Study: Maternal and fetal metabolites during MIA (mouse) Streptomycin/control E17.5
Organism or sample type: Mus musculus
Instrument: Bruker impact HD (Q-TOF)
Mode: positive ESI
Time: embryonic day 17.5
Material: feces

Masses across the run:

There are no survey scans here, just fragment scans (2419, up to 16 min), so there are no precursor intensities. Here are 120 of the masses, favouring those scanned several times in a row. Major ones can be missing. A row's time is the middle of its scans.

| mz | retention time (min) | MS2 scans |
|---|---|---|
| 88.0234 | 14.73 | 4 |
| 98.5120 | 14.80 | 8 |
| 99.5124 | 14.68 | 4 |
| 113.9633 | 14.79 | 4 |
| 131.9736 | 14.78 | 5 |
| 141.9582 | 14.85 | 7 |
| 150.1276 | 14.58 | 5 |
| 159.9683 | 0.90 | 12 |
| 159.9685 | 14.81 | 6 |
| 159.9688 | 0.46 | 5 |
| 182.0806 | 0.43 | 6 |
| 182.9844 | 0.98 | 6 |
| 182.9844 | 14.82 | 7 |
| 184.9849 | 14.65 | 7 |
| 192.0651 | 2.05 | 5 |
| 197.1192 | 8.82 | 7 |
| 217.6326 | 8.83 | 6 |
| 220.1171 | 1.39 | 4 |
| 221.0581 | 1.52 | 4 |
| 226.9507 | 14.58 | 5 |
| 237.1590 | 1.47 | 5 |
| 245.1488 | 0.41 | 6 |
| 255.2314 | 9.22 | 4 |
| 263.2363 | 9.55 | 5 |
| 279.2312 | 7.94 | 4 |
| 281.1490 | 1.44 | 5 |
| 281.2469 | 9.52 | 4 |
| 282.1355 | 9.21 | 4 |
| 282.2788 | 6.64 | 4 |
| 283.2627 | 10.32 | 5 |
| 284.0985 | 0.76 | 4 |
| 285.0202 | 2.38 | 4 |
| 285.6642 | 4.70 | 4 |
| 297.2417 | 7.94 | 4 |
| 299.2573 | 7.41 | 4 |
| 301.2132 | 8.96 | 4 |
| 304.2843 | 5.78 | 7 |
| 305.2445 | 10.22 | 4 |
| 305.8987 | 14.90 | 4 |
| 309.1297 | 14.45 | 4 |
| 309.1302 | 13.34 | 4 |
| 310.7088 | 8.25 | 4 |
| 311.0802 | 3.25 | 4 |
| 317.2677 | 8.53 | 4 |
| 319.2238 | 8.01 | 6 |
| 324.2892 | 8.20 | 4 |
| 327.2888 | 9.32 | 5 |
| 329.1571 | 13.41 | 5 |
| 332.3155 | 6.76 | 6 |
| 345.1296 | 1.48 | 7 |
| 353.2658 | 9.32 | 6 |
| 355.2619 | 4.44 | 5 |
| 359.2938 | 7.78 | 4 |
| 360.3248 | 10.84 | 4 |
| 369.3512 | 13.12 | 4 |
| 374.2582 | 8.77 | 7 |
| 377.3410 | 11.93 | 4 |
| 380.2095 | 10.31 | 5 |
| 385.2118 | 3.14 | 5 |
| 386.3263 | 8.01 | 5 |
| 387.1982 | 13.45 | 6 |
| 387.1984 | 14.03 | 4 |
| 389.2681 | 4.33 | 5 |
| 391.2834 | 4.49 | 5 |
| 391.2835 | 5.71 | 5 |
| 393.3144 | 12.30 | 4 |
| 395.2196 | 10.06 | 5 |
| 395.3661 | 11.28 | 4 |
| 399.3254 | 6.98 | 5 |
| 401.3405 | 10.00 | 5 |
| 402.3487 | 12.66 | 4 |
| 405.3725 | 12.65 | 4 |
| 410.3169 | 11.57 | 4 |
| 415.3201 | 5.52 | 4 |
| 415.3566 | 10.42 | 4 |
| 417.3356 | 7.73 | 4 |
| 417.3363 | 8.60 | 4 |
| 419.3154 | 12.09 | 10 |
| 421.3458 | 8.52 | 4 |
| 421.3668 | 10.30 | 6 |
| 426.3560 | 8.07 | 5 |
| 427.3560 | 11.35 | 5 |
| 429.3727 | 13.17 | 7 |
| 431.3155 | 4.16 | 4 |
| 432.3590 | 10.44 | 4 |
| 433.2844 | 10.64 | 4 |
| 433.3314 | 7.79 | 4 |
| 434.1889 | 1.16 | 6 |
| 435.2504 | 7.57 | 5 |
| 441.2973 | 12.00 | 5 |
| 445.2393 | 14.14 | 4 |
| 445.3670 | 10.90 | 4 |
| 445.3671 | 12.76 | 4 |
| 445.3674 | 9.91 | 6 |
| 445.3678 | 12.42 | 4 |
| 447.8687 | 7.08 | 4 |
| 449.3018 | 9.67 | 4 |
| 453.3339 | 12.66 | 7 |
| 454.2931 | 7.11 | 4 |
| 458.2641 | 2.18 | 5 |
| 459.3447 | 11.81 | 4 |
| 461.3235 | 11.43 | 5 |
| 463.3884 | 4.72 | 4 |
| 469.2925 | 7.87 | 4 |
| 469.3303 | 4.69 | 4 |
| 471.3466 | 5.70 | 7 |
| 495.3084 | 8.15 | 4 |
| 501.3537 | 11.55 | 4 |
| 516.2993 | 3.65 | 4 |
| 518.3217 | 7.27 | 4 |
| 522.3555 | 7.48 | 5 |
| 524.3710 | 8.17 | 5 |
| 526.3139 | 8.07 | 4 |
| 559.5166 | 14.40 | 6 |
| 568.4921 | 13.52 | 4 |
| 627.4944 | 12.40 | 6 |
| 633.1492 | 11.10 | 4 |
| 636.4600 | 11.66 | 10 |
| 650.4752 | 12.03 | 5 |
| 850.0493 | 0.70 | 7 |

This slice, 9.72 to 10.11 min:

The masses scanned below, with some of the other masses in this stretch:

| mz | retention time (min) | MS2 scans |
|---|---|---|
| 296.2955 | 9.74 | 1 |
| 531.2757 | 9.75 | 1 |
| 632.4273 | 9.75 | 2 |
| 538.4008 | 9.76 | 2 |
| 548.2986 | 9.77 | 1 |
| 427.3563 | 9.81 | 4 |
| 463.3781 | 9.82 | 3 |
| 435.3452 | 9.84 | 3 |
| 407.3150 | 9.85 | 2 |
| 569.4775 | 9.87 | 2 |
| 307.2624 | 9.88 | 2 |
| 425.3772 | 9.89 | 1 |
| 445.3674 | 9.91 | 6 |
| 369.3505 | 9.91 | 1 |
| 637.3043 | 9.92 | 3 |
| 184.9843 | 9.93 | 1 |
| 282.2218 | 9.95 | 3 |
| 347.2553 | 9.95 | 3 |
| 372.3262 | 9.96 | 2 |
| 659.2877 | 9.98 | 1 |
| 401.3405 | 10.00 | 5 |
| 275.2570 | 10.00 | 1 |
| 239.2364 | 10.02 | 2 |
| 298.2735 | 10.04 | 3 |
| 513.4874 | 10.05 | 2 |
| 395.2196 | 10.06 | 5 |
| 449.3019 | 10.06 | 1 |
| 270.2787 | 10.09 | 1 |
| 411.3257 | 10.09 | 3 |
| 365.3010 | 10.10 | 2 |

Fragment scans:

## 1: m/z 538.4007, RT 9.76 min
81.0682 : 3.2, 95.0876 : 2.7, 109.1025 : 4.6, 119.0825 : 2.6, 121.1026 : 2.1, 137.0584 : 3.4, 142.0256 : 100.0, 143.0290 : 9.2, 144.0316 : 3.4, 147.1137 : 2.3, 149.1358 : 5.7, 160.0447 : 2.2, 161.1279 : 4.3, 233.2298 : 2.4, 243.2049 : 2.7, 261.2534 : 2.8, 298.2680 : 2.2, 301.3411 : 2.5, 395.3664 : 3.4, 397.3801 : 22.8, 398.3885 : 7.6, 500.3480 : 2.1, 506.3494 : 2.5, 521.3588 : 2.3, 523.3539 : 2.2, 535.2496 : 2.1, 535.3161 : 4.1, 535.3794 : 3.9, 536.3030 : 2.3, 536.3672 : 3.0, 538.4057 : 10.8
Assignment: Ion C31H57NO4P+, likely [M+H]+ of C31H56NO4P; structure open. This scan alone may not settle the call. Estimated probability 0.78.
Ranked candidates:
C=COP(=O)(OCC)OC1CCC2(C)C(=CCC3C2CCC2(C)C(C(C)CCCC(C)C)CCC32)C1 as [M+NH4]+ 0.09
CCC(CCC(C)C1CCC2C3CC=C4CC(OP(=O)(O)OCCN)CCC4(C)C3CCC12C)C(C)C as [M+H]+ 0.04
not listed 0.87
Peak assignments:
538.4057 C31H57NO4P+ precursor
142.0256 C2H9NO4P+

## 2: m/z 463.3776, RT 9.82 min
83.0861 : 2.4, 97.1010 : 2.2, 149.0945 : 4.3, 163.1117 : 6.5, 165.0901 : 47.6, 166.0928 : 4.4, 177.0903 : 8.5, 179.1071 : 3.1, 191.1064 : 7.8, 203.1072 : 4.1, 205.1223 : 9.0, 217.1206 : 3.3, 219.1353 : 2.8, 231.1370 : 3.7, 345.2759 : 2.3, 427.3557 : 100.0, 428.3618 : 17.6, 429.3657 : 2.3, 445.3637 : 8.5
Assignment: [M+H]+ of C29H50O4; a weak lead is Cc1c(C)c2c(c(C)c1O)CCC(C)(CCCC(C)CCCC(C)(O)CCCC(C)(C)O)O2 or something close to it. Estimated probability 0.51.
Ranked candidates for C29H50O4 [M+H]+:
Cc1c(C)c2c(c(C)c1O)CCC(C)(CCCC(C)CCCC(C)(O)CCCC(C)(C)O)O2 0.37
CC1=C(C)C(=O)C(CCC(C)(O)CCCC(C)CCCC(C)CCCC(C)(C)O)=C(C)C1=O 0.10
Cc1c(C)c2c(c(C)c1O)CCC(C)(CCCC(C)CC(O)CC(C)CCCC(C)(C)O)O2 0.09
Cc1c(C)c2c(c(C)c1O)CC(O)C(C)(CCCC(C)CCCC(C)CCCC(C)CO)O2 (in silico) 0.04
not listed 0.40
Peak assignments:
427.3557 C29H47O2+ loss of 2 H2O
205.1223 C13H17O2+
191.1064 C12H15O2+
177.0903 C11H13O2+
165.0901 C10H13O2+
163.1117 C11H15O+

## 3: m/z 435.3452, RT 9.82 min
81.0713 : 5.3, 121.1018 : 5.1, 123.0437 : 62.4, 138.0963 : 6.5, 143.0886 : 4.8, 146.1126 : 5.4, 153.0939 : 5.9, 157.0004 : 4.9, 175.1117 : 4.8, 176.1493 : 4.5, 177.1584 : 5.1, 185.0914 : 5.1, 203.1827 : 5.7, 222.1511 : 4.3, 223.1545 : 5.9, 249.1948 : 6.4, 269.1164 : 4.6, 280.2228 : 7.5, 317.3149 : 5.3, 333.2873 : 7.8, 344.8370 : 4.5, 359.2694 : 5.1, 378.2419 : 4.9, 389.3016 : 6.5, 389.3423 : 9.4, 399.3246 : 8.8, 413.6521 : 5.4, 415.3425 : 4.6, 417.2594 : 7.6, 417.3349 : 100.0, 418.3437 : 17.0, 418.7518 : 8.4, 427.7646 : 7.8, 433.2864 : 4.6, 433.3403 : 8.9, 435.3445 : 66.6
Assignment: Ion formula probably C27H47O4+. Estimated probability 0.83.
Peak assignments:
435.3445 C27H47O4+ precursor
418.3437 C27H46O3+•
417.3349 C27H45O3+ loss of H2O
399.3246 C27H43O2+ loss of 2 H2O
175.1117 C12H15O+
123.0437 C7H7O2+
121.1018 C9H13+

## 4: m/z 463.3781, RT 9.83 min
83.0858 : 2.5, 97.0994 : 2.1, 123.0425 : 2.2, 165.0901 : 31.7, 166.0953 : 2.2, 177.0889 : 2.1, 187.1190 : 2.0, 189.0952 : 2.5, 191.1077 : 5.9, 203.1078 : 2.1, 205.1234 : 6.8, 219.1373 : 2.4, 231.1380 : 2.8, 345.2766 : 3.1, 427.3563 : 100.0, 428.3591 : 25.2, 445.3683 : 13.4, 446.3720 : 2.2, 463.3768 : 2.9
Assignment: [M+H]+ of C29H50O4; a weak lead is Cc1c(C)c2c(c(C)c1O)CCC(C)(CCCC(C)CCCC(C)(O)CCCC(C)(C)O)O2 or something close to it. Estimated probability 0.51. Class: Prenol lipids.
Ranked candidates for C29H50O4 [M+H]+:
Cc1c(C)c2c(c(C)c1O)CCC(C)(CCCC(C)CCCC(C)(O)CCCC(C)(C)O)O2 0.37
CC1=C(C)C(=O)C(CCC(C)(O)CCCC(C)CCCC(C)CCCC(C)(C)O)=C(C)C1=O 0.10
Cc1c(C)c2c(c(C)c1O)CCC(C)(CCCC(C)CC(O)CC(C)CCCC(C)(C)O)O2 0.09
Cc1c(C)c2c(c(C)c1O)CC(O)C(C)(CCCC(C)CCCC(C)CCCC(C)CO)O2 (in silico) 0.04
not listed 0.40
Peak assignments:
463.3768 C29H51O4+ precursor
427.3563 C29H47O2+ loss of 2 H2O
165.0901 C10H13O2+

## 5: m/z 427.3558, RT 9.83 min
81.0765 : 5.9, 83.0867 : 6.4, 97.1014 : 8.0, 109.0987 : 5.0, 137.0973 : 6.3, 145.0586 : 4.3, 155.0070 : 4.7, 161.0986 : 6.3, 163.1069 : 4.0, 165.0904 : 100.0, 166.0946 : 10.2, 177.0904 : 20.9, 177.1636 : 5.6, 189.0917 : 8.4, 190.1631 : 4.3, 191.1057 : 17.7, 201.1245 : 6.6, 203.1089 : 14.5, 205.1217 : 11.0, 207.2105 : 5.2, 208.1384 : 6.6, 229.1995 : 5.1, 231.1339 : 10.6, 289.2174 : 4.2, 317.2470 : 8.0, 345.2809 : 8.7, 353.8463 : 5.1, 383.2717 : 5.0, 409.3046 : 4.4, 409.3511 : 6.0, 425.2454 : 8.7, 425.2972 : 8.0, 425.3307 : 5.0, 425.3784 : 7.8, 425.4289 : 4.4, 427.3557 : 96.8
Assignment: Appears at about the same time as scan 2, and the two masses fit one molecule, C29H50O4, as [M+H]+ there and [M+H-2H2O]+ here. The ion is then C29H47O2+.
Ranked candidates for C29H46O2 [M+H]+:
CC(C)=CCCC(C)=CCCC(C)CCCC1(C)CCc2c(C)c(O)c(C)c(C)c2O1 0.33
C=CC(C(C)CCC=C(C)CCCC(C)C)C1(C)CCc2c(C)c(O)c(C)c(C)c2O1 0.10
Cc1c(C)c2c(c(C)c1O)CCC(C)(CCCC(C)CC=CC(C)C=CCC(C)C)O2 0.09
not listed 0.48
Peak assignments:
427.3557 C29H47O2+ precursor
317.2470 C21H33O2+
207.2105 C15H27+
205.1217 C13H17O2+
191.1057 C12H15O2+
177.1636 C13H21+
177.0904 C11H13O2+
165.0904 C10H13O2+
97.1014 C7H13+

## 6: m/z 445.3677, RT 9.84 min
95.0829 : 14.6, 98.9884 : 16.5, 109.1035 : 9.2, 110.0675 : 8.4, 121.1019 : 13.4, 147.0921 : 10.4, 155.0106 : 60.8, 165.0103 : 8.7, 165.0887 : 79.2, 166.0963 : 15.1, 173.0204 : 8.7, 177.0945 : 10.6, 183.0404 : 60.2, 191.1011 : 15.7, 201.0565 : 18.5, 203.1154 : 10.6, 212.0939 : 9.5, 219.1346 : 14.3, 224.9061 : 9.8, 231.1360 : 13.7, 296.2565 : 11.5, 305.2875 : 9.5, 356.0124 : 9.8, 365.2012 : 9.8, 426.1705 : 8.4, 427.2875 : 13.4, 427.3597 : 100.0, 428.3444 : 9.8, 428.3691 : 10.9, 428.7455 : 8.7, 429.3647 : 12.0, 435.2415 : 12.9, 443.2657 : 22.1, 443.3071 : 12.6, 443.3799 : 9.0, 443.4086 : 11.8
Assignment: Ion formula probably C29H49O3+. This scan alone may not settle the call. Some main peaks are unassigned, so the spectrum may be mixed.

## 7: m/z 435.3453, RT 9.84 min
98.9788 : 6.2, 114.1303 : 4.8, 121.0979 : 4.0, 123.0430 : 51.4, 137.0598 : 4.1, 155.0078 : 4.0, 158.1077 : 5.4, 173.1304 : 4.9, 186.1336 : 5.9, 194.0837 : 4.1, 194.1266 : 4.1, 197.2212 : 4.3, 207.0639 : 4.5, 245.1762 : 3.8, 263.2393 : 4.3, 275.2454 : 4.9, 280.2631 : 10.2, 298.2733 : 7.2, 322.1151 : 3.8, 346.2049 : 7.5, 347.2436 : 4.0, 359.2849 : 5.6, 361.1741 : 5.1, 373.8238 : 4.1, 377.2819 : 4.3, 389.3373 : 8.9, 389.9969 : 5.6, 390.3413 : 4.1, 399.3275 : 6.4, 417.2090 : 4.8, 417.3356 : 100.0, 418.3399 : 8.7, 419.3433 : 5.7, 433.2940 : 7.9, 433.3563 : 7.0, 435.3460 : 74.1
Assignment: Ion C27H47O4+, likely [M+H]+ of C27H46O4; structure open. Estimated probability 0.77.
Peak assignments:
435.3460 C27H47O4+ precursor
417.3356 C27H45O3+ loss of H2O
137.0598 C8H9O2+
123.0430 C7H7O2+

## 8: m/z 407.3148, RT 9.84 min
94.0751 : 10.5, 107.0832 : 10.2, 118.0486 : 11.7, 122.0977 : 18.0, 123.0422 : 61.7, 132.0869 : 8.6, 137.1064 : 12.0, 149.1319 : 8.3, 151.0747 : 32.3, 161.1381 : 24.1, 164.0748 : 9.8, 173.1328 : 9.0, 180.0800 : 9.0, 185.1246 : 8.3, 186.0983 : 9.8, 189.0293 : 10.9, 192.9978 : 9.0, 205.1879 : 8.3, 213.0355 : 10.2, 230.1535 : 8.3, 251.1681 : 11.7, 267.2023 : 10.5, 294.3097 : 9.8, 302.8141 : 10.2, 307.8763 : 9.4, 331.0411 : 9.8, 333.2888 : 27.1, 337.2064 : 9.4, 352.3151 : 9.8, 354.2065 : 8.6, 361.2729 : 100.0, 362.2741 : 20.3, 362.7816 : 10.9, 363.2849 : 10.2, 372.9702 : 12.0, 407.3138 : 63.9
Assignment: Ion formula probably C25H43O4+.

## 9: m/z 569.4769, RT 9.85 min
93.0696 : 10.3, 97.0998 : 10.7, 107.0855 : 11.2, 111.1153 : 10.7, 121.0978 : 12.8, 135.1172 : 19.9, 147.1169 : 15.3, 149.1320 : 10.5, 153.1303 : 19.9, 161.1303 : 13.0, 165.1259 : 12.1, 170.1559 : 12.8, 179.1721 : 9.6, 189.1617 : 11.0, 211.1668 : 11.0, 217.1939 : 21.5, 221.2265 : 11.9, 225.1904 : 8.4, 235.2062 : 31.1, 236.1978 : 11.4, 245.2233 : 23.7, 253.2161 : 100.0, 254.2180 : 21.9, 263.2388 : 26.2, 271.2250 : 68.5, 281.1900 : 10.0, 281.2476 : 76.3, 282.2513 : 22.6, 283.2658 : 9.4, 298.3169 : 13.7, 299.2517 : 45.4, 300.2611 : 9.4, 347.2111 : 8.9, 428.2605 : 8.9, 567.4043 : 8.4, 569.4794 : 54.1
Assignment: Small ions: 149.1320 C11H17+, 147.1169 C11H15+, 107.0855 C8H11+, 93.0696 C7H9+.

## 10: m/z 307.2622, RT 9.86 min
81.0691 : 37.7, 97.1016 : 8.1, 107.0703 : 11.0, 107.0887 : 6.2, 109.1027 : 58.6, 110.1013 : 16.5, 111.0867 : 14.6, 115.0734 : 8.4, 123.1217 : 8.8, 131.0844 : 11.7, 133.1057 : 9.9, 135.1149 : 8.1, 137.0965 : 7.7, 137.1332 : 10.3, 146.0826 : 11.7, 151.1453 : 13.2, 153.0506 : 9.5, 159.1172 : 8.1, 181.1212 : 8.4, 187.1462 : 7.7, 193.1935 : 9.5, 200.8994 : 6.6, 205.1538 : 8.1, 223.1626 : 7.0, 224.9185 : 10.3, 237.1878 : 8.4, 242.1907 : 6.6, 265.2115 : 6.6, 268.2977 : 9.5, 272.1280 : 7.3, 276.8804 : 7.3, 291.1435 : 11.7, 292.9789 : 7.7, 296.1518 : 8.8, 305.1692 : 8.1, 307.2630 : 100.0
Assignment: Composition C20H35O2+; not identified further.

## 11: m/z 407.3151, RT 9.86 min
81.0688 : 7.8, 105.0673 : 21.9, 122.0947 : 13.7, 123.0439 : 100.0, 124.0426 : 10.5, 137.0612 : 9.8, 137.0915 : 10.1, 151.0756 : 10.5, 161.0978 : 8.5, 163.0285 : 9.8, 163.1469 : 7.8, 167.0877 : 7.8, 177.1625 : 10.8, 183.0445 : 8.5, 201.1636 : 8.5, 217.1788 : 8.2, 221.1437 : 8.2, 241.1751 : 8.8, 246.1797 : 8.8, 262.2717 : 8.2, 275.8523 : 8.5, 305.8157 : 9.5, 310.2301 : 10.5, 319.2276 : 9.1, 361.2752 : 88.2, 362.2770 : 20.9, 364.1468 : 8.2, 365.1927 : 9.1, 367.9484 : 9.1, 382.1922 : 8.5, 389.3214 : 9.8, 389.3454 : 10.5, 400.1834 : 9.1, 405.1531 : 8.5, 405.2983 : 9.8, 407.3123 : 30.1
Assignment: Ion C25H43O4+, likely [M+H]+ of C25H42O4; structure open.

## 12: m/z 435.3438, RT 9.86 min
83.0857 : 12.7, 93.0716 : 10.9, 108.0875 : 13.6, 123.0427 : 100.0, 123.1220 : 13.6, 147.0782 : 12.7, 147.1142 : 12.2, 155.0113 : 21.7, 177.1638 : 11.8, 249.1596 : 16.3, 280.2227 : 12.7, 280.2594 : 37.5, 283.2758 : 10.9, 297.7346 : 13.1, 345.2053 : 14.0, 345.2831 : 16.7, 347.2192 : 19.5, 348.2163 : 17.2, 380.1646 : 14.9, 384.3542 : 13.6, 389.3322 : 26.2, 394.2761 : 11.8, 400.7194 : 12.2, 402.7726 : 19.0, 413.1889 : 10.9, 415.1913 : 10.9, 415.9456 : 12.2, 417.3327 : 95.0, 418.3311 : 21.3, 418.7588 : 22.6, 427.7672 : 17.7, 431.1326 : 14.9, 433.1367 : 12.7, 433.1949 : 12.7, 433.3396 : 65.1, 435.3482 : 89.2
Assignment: Neutral losses: H2O to 417.3327. Small ions: 83.0857 C6H11+.

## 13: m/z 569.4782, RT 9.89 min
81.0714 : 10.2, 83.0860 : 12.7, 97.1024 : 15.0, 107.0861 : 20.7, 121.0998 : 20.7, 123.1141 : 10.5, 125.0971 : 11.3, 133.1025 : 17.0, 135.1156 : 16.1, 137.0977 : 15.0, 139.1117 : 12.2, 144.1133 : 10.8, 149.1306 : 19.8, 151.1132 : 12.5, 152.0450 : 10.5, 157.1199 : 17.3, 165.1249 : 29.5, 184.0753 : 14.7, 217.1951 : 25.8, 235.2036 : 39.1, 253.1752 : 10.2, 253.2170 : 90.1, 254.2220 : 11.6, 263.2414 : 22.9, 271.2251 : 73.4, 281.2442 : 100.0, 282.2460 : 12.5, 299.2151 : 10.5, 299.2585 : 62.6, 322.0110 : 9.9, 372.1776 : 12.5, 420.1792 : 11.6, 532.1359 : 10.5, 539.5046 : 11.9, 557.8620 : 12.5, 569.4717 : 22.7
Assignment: Small ions: 152.0450 C6H6N3O2+, 139.1117 C9H15O+.

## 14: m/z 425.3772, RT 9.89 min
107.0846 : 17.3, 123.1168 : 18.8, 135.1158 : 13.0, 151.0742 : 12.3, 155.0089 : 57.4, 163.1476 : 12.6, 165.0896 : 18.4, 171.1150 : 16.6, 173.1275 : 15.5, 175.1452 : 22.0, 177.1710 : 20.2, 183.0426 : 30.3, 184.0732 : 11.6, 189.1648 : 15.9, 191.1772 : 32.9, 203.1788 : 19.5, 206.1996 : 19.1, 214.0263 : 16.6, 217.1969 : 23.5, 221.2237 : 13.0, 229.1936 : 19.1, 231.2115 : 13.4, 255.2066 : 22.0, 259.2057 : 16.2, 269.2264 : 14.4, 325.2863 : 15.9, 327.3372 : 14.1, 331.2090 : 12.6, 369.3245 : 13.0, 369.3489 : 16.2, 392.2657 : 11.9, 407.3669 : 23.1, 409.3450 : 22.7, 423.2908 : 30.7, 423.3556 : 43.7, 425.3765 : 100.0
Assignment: Ion formula probably C30H49O+. Some main peaks are unassigned, so the spectrum may be mixed.

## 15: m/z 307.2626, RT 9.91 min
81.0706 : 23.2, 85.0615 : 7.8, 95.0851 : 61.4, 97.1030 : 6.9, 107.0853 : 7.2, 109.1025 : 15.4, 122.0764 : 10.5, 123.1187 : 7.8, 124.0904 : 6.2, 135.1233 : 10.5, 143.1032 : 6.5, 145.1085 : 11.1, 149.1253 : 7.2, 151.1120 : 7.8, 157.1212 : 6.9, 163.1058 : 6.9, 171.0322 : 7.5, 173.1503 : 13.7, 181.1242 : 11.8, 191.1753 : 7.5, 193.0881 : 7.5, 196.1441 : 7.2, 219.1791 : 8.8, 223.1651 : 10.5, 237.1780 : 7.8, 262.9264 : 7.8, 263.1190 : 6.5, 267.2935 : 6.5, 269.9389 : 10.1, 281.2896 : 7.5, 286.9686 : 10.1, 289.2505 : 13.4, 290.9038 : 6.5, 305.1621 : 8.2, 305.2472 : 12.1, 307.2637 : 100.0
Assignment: Composition C20H35O2+; not identified further.

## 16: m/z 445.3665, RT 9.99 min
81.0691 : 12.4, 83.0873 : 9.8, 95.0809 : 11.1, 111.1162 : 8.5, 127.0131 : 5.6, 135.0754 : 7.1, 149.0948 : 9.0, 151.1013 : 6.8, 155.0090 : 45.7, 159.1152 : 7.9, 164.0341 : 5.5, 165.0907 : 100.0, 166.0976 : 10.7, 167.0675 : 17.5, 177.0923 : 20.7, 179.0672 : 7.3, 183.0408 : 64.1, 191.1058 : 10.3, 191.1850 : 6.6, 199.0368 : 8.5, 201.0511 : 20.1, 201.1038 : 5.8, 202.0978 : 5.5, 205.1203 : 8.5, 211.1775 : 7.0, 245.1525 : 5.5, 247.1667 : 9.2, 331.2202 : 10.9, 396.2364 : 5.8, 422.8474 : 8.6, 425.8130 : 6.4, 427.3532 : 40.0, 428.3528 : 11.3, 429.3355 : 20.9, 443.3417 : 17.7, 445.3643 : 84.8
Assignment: Ion formula probably C29H49O3+. This scan alone may not settle the call.

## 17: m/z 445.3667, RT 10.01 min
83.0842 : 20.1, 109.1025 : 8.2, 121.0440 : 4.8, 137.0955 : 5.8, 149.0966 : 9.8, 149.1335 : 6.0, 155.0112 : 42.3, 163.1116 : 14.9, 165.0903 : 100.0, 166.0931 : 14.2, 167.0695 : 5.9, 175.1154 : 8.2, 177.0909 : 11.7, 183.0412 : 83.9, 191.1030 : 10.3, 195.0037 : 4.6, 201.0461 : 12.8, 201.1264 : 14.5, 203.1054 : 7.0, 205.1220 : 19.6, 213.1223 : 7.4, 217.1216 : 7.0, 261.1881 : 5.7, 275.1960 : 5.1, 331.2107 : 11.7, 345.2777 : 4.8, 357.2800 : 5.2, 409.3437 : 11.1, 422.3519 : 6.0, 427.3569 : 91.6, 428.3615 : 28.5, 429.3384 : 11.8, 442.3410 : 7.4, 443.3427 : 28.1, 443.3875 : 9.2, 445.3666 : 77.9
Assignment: Ion formula probably C29H49O3+. This scan alone may not settle the call.

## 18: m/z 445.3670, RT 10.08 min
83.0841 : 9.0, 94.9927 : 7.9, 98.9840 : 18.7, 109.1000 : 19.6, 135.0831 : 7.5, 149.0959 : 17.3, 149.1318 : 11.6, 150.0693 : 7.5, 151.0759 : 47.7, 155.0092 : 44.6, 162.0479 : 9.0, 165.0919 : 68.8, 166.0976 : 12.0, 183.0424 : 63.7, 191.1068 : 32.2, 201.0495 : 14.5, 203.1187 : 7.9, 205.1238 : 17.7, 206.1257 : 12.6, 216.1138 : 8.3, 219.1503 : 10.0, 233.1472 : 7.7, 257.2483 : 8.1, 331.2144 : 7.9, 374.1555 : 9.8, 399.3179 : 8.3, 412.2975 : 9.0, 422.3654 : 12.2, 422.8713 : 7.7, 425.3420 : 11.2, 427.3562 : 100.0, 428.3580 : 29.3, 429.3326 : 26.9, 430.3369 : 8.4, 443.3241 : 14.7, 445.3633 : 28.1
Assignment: Ion formula probably C29H49O3+. This scan alone may not settle the call.

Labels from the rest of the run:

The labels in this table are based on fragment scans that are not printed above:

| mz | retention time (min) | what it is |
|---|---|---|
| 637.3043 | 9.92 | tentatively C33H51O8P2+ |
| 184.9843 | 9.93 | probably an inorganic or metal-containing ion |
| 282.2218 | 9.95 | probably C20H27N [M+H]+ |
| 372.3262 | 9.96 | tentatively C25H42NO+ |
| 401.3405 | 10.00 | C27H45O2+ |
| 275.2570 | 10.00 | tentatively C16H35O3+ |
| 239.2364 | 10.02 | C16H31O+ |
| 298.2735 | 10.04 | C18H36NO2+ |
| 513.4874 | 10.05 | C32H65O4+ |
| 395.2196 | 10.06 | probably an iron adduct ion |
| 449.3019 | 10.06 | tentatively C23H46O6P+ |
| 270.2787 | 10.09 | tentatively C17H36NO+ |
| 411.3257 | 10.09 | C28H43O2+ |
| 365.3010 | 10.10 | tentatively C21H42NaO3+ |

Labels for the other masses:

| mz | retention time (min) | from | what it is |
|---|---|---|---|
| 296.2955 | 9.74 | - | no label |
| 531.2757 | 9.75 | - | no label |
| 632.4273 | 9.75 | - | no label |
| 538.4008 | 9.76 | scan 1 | probably C31H56NO4P [M+H]+ |
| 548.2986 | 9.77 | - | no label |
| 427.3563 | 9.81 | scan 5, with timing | probably [M+H-2H2O]+ of the molecule that gives 463.3781 (C29H50O4) |
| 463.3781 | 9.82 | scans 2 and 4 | tentatively Cc1c(C)c2c(c(C)c1O)CCC(C)(CCCC(C)CCCC(C)(O)CCCC(C)(C)O)O2 or an isomer, C29H50O4 [M+H]+ |
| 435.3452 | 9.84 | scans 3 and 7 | probably C27H46O4 [M+H]+ |
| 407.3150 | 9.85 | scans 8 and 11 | probably C25H42O4 [M+H]+ |
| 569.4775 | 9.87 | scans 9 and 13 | no label |
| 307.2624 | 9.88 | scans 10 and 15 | probably C20H35O2+ |
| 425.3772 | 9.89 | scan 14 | tentatively C30H49O+ (the spectrum may be mixed) |
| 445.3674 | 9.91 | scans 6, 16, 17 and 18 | tentatively C29H49O3+ (the spectrum may be mixed) |
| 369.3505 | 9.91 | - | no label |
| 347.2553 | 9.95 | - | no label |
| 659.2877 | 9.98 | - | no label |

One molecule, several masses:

- At 9.82 min, 2 masses probably come from one molecule, tentatively Cc1c(C)c2c(c(C)c1O)CCC(C)(CCCC(C)CCCC(C)(O)CCCC(C)(C)O)O2 or an isomer (C29H50O4): 463.3781 [M+H]+ and 427.3563 [M+H-2H2O]+.